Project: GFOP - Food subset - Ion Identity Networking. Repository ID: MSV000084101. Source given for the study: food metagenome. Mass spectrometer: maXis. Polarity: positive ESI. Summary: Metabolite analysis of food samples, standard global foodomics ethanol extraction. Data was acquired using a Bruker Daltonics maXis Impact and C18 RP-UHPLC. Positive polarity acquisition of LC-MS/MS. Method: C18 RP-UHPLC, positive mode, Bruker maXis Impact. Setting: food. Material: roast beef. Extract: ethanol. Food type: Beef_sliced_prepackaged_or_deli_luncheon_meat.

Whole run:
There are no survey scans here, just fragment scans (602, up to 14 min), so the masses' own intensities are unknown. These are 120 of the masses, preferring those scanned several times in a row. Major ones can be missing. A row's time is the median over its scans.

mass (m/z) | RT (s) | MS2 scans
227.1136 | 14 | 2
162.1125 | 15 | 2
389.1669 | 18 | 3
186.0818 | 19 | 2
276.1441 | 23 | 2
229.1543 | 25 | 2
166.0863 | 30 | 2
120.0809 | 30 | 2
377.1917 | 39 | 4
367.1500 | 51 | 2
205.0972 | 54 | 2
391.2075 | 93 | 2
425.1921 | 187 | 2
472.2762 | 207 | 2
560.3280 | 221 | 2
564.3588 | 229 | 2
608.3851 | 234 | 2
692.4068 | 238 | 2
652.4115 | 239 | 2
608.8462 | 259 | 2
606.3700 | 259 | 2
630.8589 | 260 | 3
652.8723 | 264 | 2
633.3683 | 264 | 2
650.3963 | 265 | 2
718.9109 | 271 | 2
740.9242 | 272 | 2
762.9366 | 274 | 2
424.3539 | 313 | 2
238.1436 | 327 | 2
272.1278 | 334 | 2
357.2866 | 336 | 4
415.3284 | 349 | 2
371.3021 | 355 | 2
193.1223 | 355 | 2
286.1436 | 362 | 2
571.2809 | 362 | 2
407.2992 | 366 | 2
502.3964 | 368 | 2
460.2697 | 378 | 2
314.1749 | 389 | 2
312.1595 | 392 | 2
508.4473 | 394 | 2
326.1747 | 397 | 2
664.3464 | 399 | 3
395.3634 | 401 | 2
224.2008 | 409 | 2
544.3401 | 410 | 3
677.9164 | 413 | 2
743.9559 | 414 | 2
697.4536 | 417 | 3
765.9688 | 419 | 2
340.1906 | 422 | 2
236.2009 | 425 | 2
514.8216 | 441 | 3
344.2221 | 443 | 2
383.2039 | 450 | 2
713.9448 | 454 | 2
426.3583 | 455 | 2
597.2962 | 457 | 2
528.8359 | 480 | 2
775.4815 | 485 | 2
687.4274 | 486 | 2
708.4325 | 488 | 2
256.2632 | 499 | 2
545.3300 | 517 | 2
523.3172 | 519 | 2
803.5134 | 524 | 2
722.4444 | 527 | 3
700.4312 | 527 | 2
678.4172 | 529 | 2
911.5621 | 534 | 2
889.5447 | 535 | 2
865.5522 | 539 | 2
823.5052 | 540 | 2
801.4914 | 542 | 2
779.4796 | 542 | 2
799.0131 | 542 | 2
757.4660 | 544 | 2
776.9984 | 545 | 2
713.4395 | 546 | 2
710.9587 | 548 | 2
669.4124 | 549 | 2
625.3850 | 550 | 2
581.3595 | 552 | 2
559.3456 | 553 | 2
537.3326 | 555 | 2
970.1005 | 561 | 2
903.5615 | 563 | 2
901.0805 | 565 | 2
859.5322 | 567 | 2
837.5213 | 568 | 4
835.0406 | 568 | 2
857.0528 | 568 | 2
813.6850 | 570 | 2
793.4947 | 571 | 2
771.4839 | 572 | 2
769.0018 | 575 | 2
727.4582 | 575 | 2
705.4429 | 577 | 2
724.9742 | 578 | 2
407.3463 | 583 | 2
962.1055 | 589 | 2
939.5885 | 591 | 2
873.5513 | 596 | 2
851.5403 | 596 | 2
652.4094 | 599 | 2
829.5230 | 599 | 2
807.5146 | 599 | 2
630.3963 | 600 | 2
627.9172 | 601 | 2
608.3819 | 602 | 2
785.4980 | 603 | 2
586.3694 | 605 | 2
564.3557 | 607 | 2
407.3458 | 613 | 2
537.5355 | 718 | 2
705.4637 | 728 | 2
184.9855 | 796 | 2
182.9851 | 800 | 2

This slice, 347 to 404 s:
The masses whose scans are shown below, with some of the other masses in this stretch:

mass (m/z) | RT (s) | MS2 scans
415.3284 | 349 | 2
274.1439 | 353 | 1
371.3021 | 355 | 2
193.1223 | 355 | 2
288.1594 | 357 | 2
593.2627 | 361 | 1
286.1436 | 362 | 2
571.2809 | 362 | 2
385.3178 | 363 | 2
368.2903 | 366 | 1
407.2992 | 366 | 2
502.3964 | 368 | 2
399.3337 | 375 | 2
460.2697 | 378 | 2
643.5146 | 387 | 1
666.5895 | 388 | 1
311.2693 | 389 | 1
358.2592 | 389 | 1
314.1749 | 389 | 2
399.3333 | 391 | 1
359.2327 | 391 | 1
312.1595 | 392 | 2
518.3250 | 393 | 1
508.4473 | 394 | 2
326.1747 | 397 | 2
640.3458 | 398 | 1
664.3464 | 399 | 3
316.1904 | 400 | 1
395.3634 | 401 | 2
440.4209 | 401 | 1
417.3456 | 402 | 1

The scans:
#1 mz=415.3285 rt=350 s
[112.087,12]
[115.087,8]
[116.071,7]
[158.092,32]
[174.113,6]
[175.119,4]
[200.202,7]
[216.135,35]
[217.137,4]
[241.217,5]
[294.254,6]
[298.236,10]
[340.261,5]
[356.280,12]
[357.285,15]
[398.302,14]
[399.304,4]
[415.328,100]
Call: C21H43N4O4+; most likely C21H42N4O4 as [M+H]+. No structure assigned. Class: Carboxylic acids and derivatives.
Assigned peaks: m/z 112.087 C5H10N3+; m/z 115.087 C5H11N2O+; m/z 116.071 C5H10NO2+; m/z 158.092 C6H12N3O2+; m/z 174.113 C8H16NO3+; m/z 175.119 C6H15N4O2+; m/z 200.202 C12H26NO+; m/z 216.135 C9H18N3O3+; m/z 241.217 C15H29O2+; m/z 294.254 C17H32N3O+; m/z 356.280 C20H38NO4+; m/z 357.285 C18H37N4O3+; m/z 398.302 C21H40N3O4+; m/z 415.328 precursor

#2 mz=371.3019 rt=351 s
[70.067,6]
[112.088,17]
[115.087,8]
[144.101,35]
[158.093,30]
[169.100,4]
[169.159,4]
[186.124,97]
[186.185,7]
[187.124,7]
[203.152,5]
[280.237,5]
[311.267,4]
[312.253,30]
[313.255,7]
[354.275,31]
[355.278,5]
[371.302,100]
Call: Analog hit: Arg-C11:0 | CCCCCCCCCCC(=O)NC(CCCN=C(N)N)C(=O)O | [M+H]+ | delta +28.0313 | +C2H4. That gives C19H38N4O3 ([M+H]+). Suggests C2H4 more (chain two carbons longer, or two methyls). Treat the relationship as a lead only.
Assigned peaks: m/z 112.088 C5H10N3+; m/z 115.087 C5H11N2O+; m/z 144.101 C7H14NO2+; m/z 158.093 C6H12N3O2+; m/z 169.159 C11H21O+; m/z 186.124 C8H16N3O2+; m/z 186.185 C11H24NO+; m/z 312.253 C18H34NO3+; m/z 354.275 C19H36N3O3+; m/z 371.302 precursor

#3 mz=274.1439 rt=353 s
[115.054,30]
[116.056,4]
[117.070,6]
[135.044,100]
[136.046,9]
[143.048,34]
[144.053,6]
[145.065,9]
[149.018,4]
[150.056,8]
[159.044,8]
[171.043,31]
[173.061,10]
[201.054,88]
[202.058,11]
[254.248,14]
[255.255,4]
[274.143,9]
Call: [M+H]+ of Piperlonguminine (C16H19NO3); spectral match. CC(C)CNC(=O)C=CC=Cc1ccc2c(c1)OCO2. Compound class: Organoheterocyclic compounds > Benzodioxoles.
Assigned peaks: m/z 115.054 C9H7+; m/z 117.070 C9H9+; m/z 135.044 C8H7O2+; m/z 143.048 C10H7O+; m/z 145.065 C10H9O+; m/z 150.056 C8H8NO2+; m/z 159.044 C10H7O2+; m/z 173.061 C11H9O2+; m/z 201.054 C12H9O3+; m/z 274.143 precursor

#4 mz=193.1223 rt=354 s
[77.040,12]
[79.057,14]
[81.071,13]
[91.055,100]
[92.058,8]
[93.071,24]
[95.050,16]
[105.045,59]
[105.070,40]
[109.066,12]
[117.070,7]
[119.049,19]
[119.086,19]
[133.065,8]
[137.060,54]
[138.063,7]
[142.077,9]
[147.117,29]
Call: Tentatively Senkyunolide A, CCCCC1OC(=O)C2=C1CCC=C2 (C12H16O2, [M+H]+).
Possible structures for C12H16O2 [M+H]+ (probability): Senkyunolide A, CCCCC1OC(=O)C2=C1CCC=C2 (0.57); 3-butan-2-yl-4,5-dihydro-3H-2-benzofuran-1-one, CCC(C)C1OC(=O)C2=C1CCC=C2 (0.05); other (0.38)
Assigned peaks: m/z 81.071 C6H9+; m/z 91.055 C7H7+; m/z 93.071 C7H9+; m/z 95.050 C6H7O+; m/z 105.070 C8H9+; m/z 117.070 C9H9+; m/z 119.049 C8H7O+; m/z 119.086 C9H11+; m/z 133.065 C9H9O+; m/z 137.060 C8H9O2+; m/z 147.117 C11H15+

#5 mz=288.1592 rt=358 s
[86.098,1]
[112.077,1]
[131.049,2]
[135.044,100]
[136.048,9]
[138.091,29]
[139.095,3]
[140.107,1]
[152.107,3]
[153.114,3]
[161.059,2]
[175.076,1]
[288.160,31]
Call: C17H21NO3, seen as [M+H]+. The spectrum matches Piperanine, O=C(C=CCCc1ccc2c(c1)OCO2)N1CCCCC1 (MSI level 2). Compound class: Benzodioxoles.
Assigned peaks: m/z 131.049 C9H7O+; m/z 135.044 C8H7O2+ methylenedioxybenzyl or methoxybenzoyl; m/z 138.091 C8H12NO+; m/z 140.107 C8H14NO+; m/z 152.107 C9H14NO+; m/z 175.076 C11H11O2+; m/z 288.160 precursor

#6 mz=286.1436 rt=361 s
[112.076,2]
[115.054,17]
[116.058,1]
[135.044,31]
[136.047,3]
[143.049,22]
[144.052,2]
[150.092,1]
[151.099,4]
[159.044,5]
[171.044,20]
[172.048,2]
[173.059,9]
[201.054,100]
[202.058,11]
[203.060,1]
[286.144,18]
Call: C17H19NO3, seen as [M+H]+. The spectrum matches Piperine, C1CCCCN1C(=O)C=CC=Cc1ccc2c(c1)OCO2 (MSI level 2).
Assigned peaks: m/z 112.076 C6H10NO+; m/z 115.054 C9H7+; m/z 135.044 C8H7O2+; m/z 143.049 C10H7O+; m/z 150.092 C9H12NO+; m/z 159.044 C10H7O2+; m/z 171.044 C11H7O2+; m/z 173.059 C11H9O2+; m/z 201.054 C12H9O3+; m/z 286.144 precursor

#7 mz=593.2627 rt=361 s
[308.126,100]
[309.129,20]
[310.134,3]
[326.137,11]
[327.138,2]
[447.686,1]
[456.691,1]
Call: Appears at about the same time as scan 6, and together they fit one molecule, C17H19NO3, as [M+H]+ there and [2M+Na]+ here. The ion is then C34H38N2NaO6+.
Assigned peaks: m/z 308.126 C17H19NNaO3+; m/z 326.137 C17H21NNaO4+

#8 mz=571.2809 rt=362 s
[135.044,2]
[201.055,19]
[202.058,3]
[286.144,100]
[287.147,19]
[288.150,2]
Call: Comes out with scan 6, and the two masses fit one molecule, C17H19NO3, as [M+H]+ there and [2M+H]+ here. That would make the ion C34H39N2O6+.
Assigned peaks: m/z 201.055 C12H9O3+; m/z 286.144 C17H20NO3+

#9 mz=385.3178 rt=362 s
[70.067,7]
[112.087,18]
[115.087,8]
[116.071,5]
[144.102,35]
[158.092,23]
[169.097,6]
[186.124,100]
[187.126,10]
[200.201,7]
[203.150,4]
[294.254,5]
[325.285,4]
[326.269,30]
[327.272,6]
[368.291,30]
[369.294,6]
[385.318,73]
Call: Likely Ethyl lauroyl arginate, CCCCCCCCCCCC(=O)NC(CCCN=C(N)N)C(=O)OCC or a close isomer (C20H40N4O3, [M+H]+). Class: Carboxylic acids and derivatives.
Assigned peaks: m/z 112.087 C5H10N3+; m/z 115.087 C5H11N2O+; m/z 116.071 C5H10NO2+; m/z 144.102 C7H14NO2+; m/z 158.092 C6H12N3O2+; m/z 169.097 C8H13N2O2+; m/z 186.124 C8H16N3O2+; m/z 200.201 C12H26NO+; m/z 203.150 C8H19N4O2+; m/z 294.254 C17H32N3O+; m/z 325.285 C19H37N2O2+; m/z 326.269 C19H36NO3+; m/z 368.291 C20H38N3O3+; m/z 385.318 precursor

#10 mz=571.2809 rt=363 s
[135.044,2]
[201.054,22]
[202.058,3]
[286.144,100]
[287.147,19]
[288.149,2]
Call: Appears at about the same time as scan 6, and the two masses fit one molecule, C17H19NO3, as [M+H]+ there and [2M+H]+ here. So this ion is probably C34H39N2O6+.
Assigned peaks: m/z 201.054 C12H9O3+; m/z 286.144 C17H20NO3+

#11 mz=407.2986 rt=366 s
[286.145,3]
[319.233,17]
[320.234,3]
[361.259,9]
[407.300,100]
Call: Comes out with scan 9, and the two masses fit one molecule, C20H40N4O3, as [M+H]+ there and [M+Na]+ here. The ion is then C20H40N4NaO3+.

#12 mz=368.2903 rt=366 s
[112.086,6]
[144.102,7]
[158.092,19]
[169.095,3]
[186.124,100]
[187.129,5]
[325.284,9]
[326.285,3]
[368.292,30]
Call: Comes out with scan 9, and together they fit one molecule, C20H40N4O3, as [M+H]+ there and [M+H-NH3]+ here. The ion is then C20H38N3O3+.
Assigned peaks: m/z 112.086 C5H10N3+; m/z 144.102 C7H14NO2+; m/z 158.092 C6H12N3O2+; m/z 186.124 C8H16N3O2+; m/z 325.284 C19H37N2O2+; m/z 368.292 precursor

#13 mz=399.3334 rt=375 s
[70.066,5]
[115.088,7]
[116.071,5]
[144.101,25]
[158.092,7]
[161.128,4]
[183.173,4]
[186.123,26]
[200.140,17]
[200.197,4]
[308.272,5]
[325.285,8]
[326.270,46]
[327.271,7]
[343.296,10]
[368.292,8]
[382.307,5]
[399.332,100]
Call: Mass differences fit NH3 to 382.307, CH5N to 368.292. Fragments with one fitting formula: 158.092 C6H12N3O2+, 116.071 C5H10NO2+.

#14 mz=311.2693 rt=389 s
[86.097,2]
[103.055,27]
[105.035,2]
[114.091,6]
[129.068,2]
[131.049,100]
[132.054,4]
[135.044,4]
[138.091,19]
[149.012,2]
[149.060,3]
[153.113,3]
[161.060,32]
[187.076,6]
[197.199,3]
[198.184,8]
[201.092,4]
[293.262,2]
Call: Fragments with one fitting formula: 138.091 C8H12NO+, 114.091 C6H12NO+.

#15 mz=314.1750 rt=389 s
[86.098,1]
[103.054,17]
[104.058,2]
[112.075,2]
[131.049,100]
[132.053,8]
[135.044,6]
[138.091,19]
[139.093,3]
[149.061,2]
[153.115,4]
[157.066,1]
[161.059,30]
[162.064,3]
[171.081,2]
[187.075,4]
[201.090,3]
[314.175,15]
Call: The ion is C19H24NO3+. Class: Benzodioxoles.
Assigned peaks: m/z 103.054 C8H7+; m/z 131.049 C9H7O+; m/z 135.044 C8H7O2+; m/z 138.091 C8H12NO+; m/z 161.059 C10H9O2+; m/z 187.075 C12H11O2+; m/z 314.175 precursor

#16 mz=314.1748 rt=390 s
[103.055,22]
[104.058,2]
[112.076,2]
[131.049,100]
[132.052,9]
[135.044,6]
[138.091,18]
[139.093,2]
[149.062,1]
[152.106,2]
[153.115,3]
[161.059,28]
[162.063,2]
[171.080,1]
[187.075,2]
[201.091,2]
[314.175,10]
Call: The ion is C19H24NO3+. Class: Benzodioxoles.
Assigned peaks: m/z 103.055 C8H7+; m/z 131.049 C9H7O+; m/z 135.044 C8H7O2+; m/z 138.091 C8H12NO+; m/z 161.059 C10H9O2+; m/z 314.175 precursor

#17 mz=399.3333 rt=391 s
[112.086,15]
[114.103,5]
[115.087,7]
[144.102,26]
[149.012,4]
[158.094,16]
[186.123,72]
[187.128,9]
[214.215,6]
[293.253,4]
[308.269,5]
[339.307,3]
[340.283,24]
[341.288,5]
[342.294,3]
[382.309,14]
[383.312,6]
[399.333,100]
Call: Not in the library, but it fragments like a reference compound (CCCCCCCCCCCCC(=O)NC(CCCN=C(N)N)C(=O)O) offset by +28.0313 = +C2H4. Likely C21H42N4O3, observed as [M+H]+. The formula is firmer than the structure.
Assigned peaks: m/z 112.086 C5H10N3+; m/z 114.103 C5H12N3+; m/z 115.087 C5H11N2O+; m/z 144.102 C7H14NO2+; m/z 186.123 C8H16N3O2+; m/z 308.269 C18H34N3O+; m/z 399.333 precursor

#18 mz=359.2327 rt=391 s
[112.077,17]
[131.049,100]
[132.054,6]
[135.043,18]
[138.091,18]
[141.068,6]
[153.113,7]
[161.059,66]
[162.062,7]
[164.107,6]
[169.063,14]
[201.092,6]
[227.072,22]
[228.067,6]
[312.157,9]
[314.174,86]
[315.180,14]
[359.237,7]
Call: Fragments with one fitting formula: 164.107 C10H14NO+, 153.113 C7H13N4+, 138.091 C8H12NO+.

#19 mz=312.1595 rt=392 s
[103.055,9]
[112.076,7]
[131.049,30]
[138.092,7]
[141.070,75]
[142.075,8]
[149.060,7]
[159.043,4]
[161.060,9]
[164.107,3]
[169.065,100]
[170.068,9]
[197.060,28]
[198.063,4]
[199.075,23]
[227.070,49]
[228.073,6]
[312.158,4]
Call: The ion is C19H22NO3+. Class: Benzodioxoles.
Assigned peaks: m/z 103.055 C8H7+; m/z 112.076 C6H10NO+; m/z 131.049 C9H7O+; m/z 138.092 C8H12NO+; m/z 141.070 C11H9+; m/z 149.060 C9H9O2+; m/z 159.043 C10H7O2+; m/z 161.060 C10H9O2+; m/z 169.065 C12H9O+; m/z 197.060 C13H9O2+; m/z 199.075 C13H11O2+; m/z 227.070 C14H11O3+; m/z 312.158 precursor

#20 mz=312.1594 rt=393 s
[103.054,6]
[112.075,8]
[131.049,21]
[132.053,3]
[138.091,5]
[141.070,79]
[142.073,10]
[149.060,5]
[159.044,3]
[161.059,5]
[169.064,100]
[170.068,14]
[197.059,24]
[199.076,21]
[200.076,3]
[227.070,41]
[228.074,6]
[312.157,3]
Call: The ion is C19H22NO3+. Class: Benzodioxoles.
Assigned peaks: m/z 103.054 C8H7+; m/z 112.075 C6H10NO+; m/z 131.049 C9H7O+; m/z 138.091 C8H12NO+; m/z 141.070 C11H9+; m/z 149.060 C9H9O2+; m/z 169.064 C12H9O+; m/z 197.059 C13H9O2+; m/z 199.076 C13H11O2+; m/z 227.070 C14H11O3+; m/z 312.157 precursor

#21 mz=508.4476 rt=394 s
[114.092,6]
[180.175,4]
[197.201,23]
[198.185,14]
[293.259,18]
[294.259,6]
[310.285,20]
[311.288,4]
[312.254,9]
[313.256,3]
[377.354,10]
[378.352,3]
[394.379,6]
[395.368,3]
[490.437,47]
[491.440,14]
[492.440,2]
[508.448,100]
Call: Best ion formula, uncertain: C30H58N3O3+.
Assigned peaks: m/z 114.092 C6H12NO+; m/z 180.175 C12H22N+; m/z 197.201 C12H25N2+; m/z 198.185 C12H24NO+; m/z 293.259 C18H33N2O+; m/z 310.285 C18H36N3O+; m/z 312.254 C18H34NO3+; m/z 377.354 C24H45N2O+; m/z 394.379 C24H48N3O+; m/z 395.368 C29H47+; m/z 490.437 C30H56N3O2+; m/z 508.448 precursor

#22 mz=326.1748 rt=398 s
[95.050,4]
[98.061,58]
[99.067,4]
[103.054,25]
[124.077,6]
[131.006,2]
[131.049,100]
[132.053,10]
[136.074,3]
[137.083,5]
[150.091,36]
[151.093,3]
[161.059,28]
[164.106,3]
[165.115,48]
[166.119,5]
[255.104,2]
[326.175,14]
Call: The ion is C20H24NO3+. Class: Benzodioxoles.
Assigned peaks: m/z 95.050 C6H7O+; m/z 98.061 C5H8NO+; m/z 103.054 C8H7+; m/z 124.077 C7H10NO+; m/z 131.049 C9H7O+; m/z 150.091 C9H12NO+; m/z 161.059 C10H9O2+; m/z 165.115 C10H15NO+•; m/z 326.175 precursor

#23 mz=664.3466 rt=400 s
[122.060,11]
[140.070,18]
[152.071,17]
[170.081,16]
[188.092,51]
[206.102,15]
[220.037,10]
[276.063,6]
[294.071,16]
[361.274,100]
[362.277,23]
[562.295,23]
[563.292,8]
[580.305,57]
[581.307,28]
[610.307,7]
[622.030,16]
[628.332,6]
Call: C31H55NO12P+; most likely C31H54NO12P as [M+H]+. No structure assigned.
Possible structures for C31H54NO12P [M+H]+ (probability): CCCCCC=CCC=CCC=CCC=CCCCC(=O)OC(CO)COP(=O)(O)OCCNCC1(O)OCC(O)C(O)C1O (in silico) (0.13); CCCCCC=CCC=CCC=CCC=CCCCC(=O)OCC(O)COP(=O)(O)OCCNCC1(O)OCC(O)C(O)C1O (in silico) (0.06); other (0.81)
Assigned peaks: m/z 122.060 C7H8NO+; m/z 140.070 C7H10NO2+; m/z 152.071 C8H10NO2+; m/z 170.081 C8H12NO3+; m/z 188.092 C8H14NO4+; m/z 206.102 C8H16NO5+; m/z 220.037 C7H11NO5P+; m/z 276.063 C10H15NO6P+; m/z 361.274 C23H37O3+; m/z 562.295 C30H45NO7P+; m/z 580.305 C30H47NO8P+

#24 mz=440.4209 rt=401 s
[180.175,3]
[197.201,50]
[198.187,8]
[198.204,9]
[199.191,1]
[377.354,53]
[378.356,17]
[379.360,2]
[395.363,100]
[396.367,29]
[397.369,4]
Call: Mass differences fit C2H7N to 395.363. Tentative formulas, best first: C26H54N3O2+, score 0.64. If right, neutral C26H53N3O2, [M+H]+. Under C26H54N3O2+: fragment formulas: 395.363 C24H47N2O2+, 377.354 C24H45N2O+, 197.201 C12H25N2+.

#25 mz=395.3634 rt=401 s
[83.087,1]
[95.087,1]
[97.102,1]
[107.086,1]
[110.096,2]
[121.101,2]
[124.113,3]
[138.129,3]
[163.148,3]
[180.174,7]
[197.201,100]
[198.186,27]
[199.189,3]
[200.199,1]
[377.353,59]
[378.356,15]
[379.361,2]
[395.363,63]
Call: Best ion formula, uncertain: C24H47N2O2+.
Assigned peaks: m/z 180.174 C12H22N+; m/z 197.201 C12H25N2+; m/z 198.186 C12H24NO+; m/z 377.353 C24H45N2O+; m/z 395.363 precursor

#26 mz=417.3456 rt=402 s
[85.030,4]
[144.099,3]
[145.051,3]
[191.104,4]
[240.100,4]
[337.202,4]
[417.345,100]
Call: Best ion formula, uncertain: C24H46N2NaO2+. This ion alone may not settle the call.

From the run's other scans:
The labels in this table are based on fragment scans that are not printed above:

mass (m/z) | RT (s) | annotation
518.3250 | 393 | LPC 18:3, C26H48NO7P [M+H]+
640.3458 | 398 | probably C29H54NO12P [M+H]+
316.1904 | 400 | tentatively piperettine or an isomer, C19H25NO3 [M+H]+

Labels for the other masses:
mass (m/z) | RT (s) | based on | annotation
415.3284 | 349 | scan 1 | probably C21H42N4O4 [M+H]+
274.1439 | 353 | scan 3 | putatively Piperlonguminine, C16H19NO3 [M+H]+
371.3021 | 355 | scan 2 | probably C19H38N4O3 [M+H]+
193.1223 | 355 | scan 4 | tentatively Senkyunolide A, C12H16O2 [M+H]+
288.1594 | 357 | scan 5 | putatively Piperanine, C17H21NO3 [M+H]+
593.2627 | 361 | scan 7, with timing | probably [2M+Na]+ of the molecule that gives 286.1436 (putatively Piperine)
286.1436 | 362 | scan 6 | putatively Piperine, C17H19NO3 [M+H]+
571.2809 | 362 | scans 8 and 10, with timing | probably [2M+H]+ of the molecule that gives 286.1436 (putatively Piperine)
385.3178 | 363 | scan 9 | likely Ethyl lauroyl arginate or an isomer, C20H40N4O3 [M+H]+
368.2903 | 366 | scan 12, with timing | probably [M+H-NH3]+ of the molecule that gives 385.3178 (likely Ethyl lauroyl arginate or an isomer)
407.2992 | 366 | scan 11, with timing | probably [M+Na]+ of the molecule that gives 385.3178 (likely Ethyl lauroyl arginate or an isomer)
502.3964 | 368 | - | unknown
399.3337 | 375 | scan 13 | unknown
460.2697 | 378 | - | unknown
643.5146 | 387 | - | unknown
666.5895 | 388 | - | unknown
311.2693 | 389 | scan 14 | unknown
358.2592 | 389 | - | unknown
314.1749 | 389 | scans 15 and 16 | C19H24NO3+
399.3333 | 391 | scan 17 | probably C21H42N4O3 [M+H]+
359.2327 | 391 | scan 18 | unknown
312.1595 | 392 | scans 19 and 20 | C19H22NO3+
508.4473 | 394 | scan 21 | tentatively C30H58N3O3+
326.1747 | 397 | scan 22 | C20H24NO3+
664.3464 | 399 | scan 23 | probably C31H54NO12P [M+H]+
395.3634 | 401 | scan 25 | tentatively C24H47N2O2+
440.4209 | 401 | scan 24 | unknown
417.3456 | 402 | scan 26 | tentatively C24H46N2NaO2+

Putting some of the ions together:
- At 362 s, 3 masses probably come from one molecule, putatively Piperine (C17H19NO3): 286.1436 [M+H]+, 571.2809 [2M+H]+ and 593.2627 [2M+Na]+.
- At 363 s, 3 masses probably come from one molecule, likely Ethyl lauroyl arginate or an isomer (C20H40N4O3): 385.3178 [M+H]+, 407.2992 [M+Na]+ and 368.2903 [M+H-NH3]+.